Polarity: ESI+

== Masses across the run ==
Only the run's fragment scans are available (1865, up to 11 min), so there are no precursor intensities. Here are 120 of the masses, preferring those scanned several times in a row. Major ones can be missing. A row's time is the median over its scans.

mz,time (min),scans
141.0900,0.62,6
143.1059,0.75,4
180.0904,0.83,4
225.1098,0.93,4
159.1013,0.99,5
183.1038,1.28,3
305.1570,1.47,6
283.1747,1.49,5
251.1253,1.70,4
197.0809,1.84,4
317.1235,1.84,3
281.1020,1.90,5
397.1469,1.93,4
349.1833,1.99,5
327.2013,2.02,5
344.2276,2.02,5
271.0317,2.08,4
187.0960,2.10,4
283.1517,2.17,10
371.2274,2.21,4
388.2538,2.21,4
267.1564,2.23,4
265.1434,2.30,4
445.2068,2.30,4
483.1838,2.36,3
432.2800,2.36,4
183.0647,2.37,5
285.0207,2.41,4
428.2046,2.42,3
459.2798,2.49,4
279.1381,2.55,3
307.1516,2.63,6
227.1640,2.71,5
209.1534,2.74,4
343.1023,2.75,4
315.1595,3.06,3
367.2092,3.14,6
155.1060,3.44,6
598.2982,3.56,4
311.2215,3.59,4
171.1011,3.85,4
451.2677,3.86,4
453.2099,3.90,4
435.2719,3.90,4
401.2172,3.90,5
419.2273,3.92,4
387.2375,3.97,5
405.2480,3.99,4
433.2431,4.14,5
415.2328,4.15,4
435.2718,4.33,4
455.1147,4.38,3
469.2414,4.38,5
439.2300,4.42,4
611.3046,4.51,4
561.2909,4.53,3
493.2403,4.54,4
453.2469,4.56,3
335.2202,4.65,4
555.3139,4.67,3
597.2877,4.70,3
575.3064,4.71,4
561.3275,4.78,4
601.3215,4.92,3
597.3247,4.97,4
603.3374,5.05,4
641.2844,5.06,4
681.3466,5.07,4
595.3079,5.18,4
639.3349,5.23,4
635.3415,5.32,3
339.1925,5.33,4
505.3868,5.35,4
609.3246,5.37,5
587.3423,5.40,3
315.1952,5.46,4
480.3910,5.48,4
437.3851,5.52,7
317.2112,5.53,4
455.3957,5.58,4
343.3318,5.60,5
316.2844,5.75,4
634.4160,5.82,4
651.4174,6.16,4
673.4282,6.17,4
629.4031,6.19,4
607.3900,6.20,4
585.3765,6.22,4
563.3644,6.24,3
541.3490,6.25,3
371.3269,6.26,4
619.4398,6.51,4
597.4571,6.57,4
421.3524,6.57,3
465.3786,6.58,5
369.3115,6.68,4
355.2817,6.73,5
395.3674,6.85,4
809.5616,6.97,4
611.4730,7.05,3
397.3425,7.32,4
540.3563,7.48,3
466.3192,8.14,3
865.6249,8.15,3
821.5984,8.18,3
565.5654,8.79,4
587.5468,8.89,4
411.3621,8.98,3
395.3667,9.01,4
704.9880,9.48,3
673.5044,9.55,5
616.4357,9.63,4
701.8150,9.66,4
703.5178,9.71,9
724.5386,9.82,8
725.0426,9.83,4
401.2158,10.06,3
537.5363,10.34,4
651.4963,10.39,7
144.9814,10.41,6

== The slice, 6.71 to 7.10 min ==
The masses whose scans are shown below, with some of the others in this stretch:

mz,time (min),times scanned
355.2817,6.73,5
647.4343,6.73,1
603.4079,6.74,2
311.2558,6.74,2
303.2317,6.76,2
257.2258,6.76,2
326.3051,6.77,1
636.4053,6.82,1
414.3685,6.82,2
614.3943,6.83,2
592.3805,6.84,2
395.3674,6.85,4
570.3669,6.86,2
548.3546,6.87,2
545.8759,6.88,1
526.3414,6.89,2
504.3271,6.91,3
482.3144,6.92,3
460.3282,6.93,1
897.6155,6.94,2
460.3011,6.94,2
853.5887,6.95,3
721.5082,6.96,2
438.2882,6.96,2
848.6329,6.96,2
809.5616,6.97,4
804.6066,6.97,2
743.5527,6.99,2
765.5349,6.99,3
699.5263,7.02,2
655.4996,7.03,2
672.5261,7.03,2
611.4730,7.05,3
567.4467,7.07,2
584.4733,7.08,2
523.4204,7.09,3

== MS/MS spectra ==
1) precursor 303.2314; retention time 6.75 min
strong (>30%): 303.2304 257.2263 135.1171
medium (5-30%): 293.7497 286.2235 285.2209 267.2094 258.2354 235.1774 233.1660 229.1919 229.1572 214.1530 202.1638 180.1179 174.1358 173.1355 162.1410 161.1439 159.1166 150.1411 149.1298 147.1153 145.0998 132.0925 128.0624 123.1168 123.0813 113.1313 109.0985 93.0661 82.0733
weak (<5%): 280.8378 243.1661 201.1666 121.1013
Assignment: The ion is C20H31O2+. Confidence 1.00.
Peak assignments:
121.1013 = C9H13+ (loss of C11H18O2)
123.1168 = C9H15+ (loss of C11H16O2)
135.1171 = C10H15+ (loss of C10H16O2)
159.1166 = C12H15+ (loss of C8H16O2)
229.1572 = C16H21O+ (loss of C4H10O)
257.2263 = C19H29+ (loss of CH2O2)
267.2094 = C20H27+ (loss of 2 H2O)
285.2209 = C20H29O+ (loss of H2O)
303.2304 = precursor

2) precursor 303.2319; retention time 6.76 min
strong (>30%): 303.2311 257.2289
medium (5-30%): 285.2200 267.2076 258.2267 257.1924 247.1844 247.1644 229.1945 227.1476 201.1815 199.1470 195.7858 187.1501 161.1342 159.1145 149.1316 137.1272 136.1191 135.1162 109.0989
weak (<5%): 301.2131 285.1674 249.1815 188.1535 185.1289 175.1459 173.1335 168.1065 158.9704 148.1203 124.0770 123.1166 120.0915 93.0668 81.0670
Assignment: The ion is C20H31O2+.

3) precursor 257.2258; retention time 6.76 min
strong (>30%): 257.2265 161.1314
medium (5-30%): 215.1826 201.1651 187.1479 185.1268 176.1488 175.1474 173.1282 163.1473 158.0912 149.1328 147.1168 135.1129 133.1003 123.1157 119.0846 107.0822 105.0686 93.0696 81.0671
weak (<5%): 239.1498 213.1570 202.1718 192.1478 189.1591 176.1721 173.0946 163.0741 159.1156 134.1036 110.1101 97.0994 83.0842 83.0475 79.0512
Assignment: Best ion formula, uncertain: C19H29+. Confidence 0.79.
Peak assignments:
93.0696 = C7H9+ (loss of C12H20)
119.0846 = C9H11+ (loss of C10H18)
123.1157 = C9H15+ (loss of C10H14)
133.1003 = C10H13+ (loss of C9H16)
147.1168 = C11H15+ (loss of C8H14)
149.1328 = C11H17+ (loss of C8H12)
159.1156 = C12H15+ (loss of C7H14)
161.1314 = C12H17+ (loss of C7H12)
163.1473 = C12H19+ (loss of C7H10)
175.1474 = C13H19+ (loss of C6H10)
187.1479 = C14H19+ (loss of C5H10)
257.2265 = precursor

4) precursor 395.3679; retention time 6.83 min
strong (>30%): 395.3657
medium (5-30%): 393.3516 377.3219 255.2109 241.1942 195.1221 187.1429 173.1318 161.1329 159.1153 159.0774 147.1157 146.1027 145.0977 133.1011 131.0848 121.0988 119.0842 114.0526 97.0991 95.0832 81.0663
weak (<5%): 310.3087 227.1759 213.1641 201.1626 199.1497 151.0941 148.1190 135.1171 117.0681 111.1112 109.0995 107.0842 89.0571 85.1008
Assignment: The ion is C29H47+. This scan alone may not settle the call.

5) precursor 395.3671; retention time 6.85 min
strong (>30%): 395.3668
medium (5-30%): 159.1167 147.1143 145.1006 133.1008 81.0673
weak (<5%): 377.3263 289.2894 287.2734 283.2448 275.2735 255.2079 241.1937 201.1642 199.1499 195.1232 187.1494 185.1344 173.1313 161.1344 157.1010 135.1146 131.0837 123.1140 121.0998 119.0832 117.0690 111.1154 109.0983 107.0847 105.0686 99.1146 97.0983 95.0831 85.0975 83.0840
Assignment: Best ion formula, uncertain: C29H47+.

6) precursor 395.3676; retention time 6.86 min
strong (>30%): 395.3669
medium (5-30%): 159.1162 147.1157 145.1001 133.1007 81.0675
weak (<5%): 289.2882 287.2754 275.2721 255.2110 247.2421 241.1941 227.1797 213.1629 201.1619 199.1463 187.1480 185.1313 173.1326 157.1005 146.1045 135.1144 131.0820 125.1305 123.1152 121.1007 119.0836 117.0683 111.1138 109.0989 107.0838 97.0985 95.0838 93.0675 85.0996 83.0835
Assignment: The ion is C29H47+. This scan alone may not settle the call. Confidence 0.93.
Peak assignments:
121.1007 = C9H13+
133.1007 = C10H13+
145.1001 = C11H13+
147.1157 = C11H15+
157.1005 = C12H13+
159.1162 = C12H15+
173.1326 = C13H17+
185.1313 = C14H17+
187.1480 = C14H19+
213.1629 = C16H21+ (loss of C13H26)
227.1797 = C17H23+ (loss of C12H24)
241.1941 = C18H25+ (loss of C11H22)
247.2421 = C18H31+ (loss of C11H16)
255.2110 = C19H27+ (loss of C10H20)
275.2721 = C20H35+ (loss of C9H12)
289.2882 = C21H37+ (loss of C8H10)
395.3669 = precursor

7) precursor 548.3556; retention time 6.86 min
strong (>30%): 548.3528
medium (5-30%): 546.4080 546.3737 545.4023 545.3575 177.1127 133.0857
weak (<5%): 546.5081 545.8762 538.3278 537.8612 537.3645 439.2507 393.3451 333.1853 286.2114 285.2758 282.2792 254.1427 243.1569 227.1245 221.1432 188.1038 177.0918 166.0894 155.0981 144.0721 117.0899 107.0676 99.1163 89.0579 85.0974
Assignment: Low-mass fragments fit 133.0857 C6H13O3+, 99.1163 C7H15+.

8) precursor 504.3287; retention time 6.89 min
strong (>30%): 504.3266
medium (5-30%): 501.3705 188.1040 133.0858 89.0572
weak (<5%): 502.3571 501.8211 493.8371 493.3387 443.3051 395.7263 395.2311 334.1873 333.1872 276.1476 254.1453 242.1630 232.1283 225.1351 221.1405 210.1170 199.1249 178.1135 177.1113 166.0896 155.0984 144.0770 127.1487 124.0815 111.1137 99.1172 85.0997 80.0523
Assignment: Low-mass fragments fit 133.0858 C6H13O3+, 99.1172 C7H15+.

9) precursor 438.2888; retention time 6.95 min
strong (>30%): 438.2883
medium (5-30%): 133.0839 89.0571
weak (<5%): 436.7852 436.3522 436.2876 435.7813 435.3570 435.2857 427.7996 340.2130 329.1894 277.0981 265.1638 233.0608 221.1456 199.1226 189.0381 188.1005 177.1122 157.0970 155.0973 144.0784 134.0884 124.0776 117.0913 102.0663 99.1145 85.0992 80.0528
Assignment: Low-mass fragments fit 157.0970 C7H13N2O2+, 117.0913 C6H13O2+.

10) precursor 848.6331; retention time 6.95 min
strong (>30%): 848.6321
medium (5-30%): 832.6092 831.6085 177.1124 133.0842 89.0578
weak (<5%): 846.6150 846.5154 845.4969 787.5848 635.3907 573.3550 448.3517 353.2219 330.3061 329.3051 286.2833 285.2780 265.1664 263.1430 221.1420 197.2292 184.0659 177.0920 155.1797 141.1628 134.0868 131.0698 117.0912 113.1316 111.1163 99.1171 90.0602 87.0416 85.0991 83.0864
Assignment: Best ion formula, uncertain: C42H90NO15+. This scan alone may not settle the call.

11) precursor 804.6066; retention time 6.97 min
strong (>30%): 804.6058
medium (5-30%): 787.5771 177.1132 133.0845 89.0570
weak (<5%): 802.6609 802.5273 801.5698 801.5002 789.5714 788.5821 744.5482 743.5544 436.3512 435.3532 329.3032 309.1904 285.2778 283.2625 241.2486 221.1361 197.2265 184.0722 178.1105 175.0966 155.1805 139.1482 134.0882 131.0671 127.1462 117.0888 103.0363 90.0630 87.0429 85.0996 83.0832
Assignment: Best ion formula, uncertain: C40H86NO14+. This scan alone may not settle the call.

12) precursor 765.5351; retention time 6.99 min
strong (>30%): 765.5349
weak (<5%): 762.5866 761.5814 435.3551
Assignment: Best ion formula, uncertain: C38H78NaO13+. This ion alone may not settle the call.

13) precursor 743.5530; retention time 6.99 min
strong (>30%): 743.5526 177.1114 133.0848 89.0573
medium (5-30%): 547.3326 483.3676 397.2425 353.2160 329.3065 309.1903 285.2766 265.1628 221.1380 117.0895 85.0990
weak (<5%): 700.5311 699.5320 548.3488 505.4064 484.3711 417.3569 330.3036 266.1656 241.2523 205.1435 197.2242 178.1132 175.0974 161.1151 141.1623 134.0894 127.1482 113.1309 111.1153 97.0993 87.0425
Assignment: Best ion formula, uncertain: C38H79O13+. This scan alone may not settle the call. Confidence 0.80.
Possible structures for C38H78O13 [M+H]+ (probability):
CCCCCCCCCCCCCCOCCOCCOCCOCCOCCOCCOCCOCCOCCOCCOCCOCCO, p=0.14
other, p=0.86
Peak assignments:
127.1482 = C9H19+
133.0848 = C6H13O3+
177.1114 = C8H17O4+
205.1435 = C10H21O4+
221.1380 = C10H21O5+
241.2523 = C16H33O+
265.1628 = C12H25O6+
309.1903 = C14H29O7+
353.2160 = C16H33O8+
397.2425 = C18H37O9+
417.3569 = C24H49O5+
547.3326 = C24H51O13+ (loss of C14H28)
743.5526 = precursor

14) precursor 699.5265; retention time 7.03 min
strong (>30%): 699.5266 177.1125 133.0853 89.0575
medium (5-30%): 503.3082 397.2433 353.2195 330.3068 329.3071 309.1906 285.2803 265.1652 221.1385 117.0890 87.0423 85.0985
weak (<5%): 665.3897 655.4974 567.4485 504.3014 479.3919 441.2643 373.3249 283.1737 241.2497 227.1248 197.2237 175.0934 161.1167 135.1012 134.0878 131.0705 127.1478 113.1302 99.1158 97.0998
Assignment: Best ion formula, uncertain: C36H75O12+. This scan alone may not settle the call.

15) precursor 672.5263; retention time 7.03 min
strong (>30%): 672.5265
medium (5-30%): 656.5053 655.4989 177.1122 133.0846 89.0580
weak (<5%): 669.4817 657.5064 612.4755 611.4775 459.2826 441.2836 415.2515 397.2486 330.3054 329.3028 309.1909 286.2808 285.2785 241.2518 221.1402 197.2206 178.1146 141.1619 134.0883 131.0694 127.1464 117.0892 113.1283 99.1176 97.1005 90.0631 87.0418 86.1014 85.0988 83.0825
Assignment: Best ion formula, uncertain: C34H74NO11+. This scan alone may not settle the call.

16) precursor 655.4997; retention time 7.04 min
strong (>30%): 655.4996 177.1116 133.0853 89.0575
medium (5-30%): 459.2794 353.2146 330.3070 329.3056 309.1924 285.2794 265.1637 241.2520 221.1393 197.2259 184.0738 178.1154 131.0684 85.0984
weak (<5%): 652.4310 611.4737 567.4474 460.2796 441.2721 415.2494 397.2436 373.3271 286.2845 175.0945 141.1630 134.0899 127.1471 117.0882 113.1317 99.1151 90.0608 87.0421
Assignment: Likely formula C34H70O11 ([M+H]+, ion C34H71O11+). Confidence 0.97. Likely class: Organooxygen compounds.
Possible structures for C34H70O11 [M+H]+ (probability):
CCCCCCCCCCCCCCOCCOCCOCCOCCOCCOCCOCCOCCOCCOCCO, p=0.47
other, p=0.53
Peak assignments:
113.1317 = C8H17+
127.1471 = C9H19+
133.0853 = C6H13O3+
141.1630 = C10H21+
177.1116 = C8H17O4+
197.2259 = C14H29+
241.2520 = C16H33O+
265.1637 = C12H25O6+
285.2794 = C18H37O2+
329.3056 = C20H41O3+
397.2436 = C18H37O9+
459.2794 = C20H43O11+ (loss of C14H28)
567.4474 = C30H63O9+ (loss of C4H8O2)
611.4737 = C32H67O10+ (loss of C2H4O)
655.4996 = precursor

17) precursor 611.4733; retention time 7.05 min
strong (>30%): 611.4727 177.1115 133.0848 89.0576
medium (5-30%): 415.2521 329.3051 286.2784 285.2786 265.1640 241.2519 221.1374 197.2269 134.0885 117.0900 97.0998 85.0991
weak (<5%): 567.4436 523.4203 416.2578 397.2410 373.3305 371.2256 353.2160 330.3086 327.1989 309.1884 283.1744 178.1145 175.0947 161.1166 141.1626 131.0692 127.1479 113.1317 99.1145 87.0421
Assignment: [M+H]+ of C32H66O10; probably CCCCCCCCCCCCCCOCCOCCOCCOCCOCCOCCOCCOCCOCCO or a near isomer. Confidence 0.72. Likely class: Organooxygen compounds.
Peak assignments:
113.1317 = C8H17+
117.0900 = C6H13O2+
127.1479 = C9H19+
131.0692 = C6H11O3+
133.0848 = C6H13O3+
141.1626 = C10H21+
161.1166 = C8H17O3+
177.1115 = C8H17O4+
197.2269 = C14H29+
221.1374 = C10H21O5+
241.2519 = C16H33O+
265.1640 = C12H25O6+
283.1744 = C12H27O7+
285.2786 = C18H37O2+
329.3051 = C20H41O3+
353.2160 = C16H33O8+
371.2256 = C16H35O9+
397.2410 = C18H37O9+
415.2521 = C18H39O10+ (loss of C14H28)
523.4203 = C28H59O8+ (loss of C4H8O2)
567.4436 = C30H63O9+ (loss of C2H4O)
611.4727 = precursor

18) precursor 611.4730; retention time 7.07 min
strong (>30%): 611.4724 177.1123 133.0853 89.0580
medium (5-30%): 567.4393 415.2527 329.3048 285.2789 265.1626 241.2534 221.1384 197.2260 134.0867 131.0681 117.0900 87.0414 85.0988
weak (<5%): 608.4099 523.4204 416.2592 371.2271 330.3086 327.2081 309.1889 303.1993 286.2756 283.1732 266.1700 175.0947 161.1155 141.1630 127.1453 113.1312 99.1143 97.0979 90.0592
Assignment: The ion is C32H67O10+. Confidence 0.96. Likely class: Organooxygen compounds.
Peak assignments:
117.0900 = C6H13O2+
133.0853 = C6H13O3+
141.1630 = C10H21+
177.1123 = C8H17O4+
197.2260 = C14H29+
221.1384 = C10H21O5+
285.2789 = C18H37O2+
309.1889 = C14H29O7+
329.3048 = C20H41O3+
415.2527 = C18H39O10+ (loss of C14H28)
523.4204 = C28H59O8+ (loss of C4H8O2)
611.4724 = precursor

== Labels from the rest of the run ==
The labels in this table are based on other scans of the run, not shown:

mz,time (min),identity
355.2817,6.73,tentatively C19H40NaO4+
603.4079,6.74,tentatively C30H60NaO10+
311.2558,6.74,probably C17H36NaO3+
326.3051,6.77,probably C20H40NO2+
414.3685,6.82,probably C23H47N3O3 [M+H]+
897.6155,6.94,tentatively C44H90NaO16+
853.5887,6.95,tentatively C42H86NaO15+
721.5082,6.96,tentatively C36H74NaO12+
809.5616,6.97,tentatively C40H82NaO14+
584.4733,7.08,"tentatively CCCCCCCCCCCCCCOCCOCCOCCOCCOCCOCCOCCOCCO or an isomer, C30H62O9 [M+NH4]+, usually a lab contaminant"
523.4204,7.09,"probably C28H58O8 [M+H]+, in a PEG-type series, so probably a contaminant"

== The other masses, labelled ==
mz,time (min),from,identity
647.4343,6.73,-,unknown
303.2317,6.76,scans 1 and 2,C20H31O2+
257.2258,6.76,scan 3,tentatively C19H29+
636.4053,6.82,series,"probably an ethoxylated polymer, one of a series with steps of C2H4O"
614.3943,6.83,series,"probably an ethoxylated polymer, one of a series with steps of C2H4O"
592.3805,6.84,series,"probably an ethoxylated polymer, one of a series with steps of C2H4O"
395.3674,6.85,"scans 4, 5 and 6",probably C29H47+
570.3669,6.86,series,"probably an ethoxylated polymer, one of a series with steps of C2H4O"
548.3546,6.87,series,"probably an ethoxylated polymer, one of a series with steps of C2H4O"
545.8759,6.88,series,"probably an ethoxylated polymer, one of a series with steps of C2H4O"
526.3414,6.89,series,"probably an ethoxylated polymer, one of a series with steps of C2H4O"
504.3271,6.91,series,"probably an ethoxylated polymer, one of a series with steps of C2H4O"
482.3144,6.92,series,"probably an ethoxylated polymer, one of a series with steps of C2H4O"
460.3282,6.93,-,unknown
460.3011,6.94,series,"probably an ethoxylated polymer, one of a series with steps of C2H4O"
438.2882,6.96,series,"probably an ethoxylated polymer, one of a series with steps of C2H4O"
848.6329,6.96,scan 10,tentatively C42H90NO15+
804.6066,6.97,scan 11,tentatively C40H86NO14+
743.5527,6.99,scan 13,"tentatively C38H79O13+, in a PEG-type series, so probably a contaminant"
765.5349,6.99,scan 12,tentatively C38H78NaO13+
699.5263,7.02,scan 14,"tentatively C36H75O12+, in a PEG-type series, so probably a contaminant"
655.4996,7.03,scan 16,"probably C34H70O11 [M+H]+, in a PEG-type series, so probably a contaminant"
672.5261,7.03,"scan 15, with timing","probably [M+NH4]+ of the molecule that gives 655.4996 (C34H70O11), in a PEG-type series, so probably a contaminant"
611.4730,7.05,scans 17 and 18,"likely CCCCCCCCCCCCCCOCCOCCOCCOCCOCCOCCOCCOCCOCCO or an isomer, C32H66O10 [M+H]+, usually a lab contaminant"
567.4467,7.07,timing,"probably [M+H]+ of the molecule that gives 584.4733 (tentatively CCCCCCCCCCCCCCOCCOCCOCCOCCOCCOCCOCCOCCO or an isomer), usually a lab contaminant"

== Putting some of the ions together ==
- At 7.03 min, 2 masses probably come from one molecule, C34H70O11, in a PEG-type series, so probably a contaminant: 655.4996 [M+H]+ and 672.5261 [M+NH4]+.
- At 7.08 min, 2 masses probably come from one molecule, tentatively CCCCCCCCCCCCCCOCCOCCOCCOCCOCCOCCOCCOCCO or an isomer (C30H62O9), usually a lab contaminant: 584.4733 [M+NH4]+ and 567.4467 [M+H]+.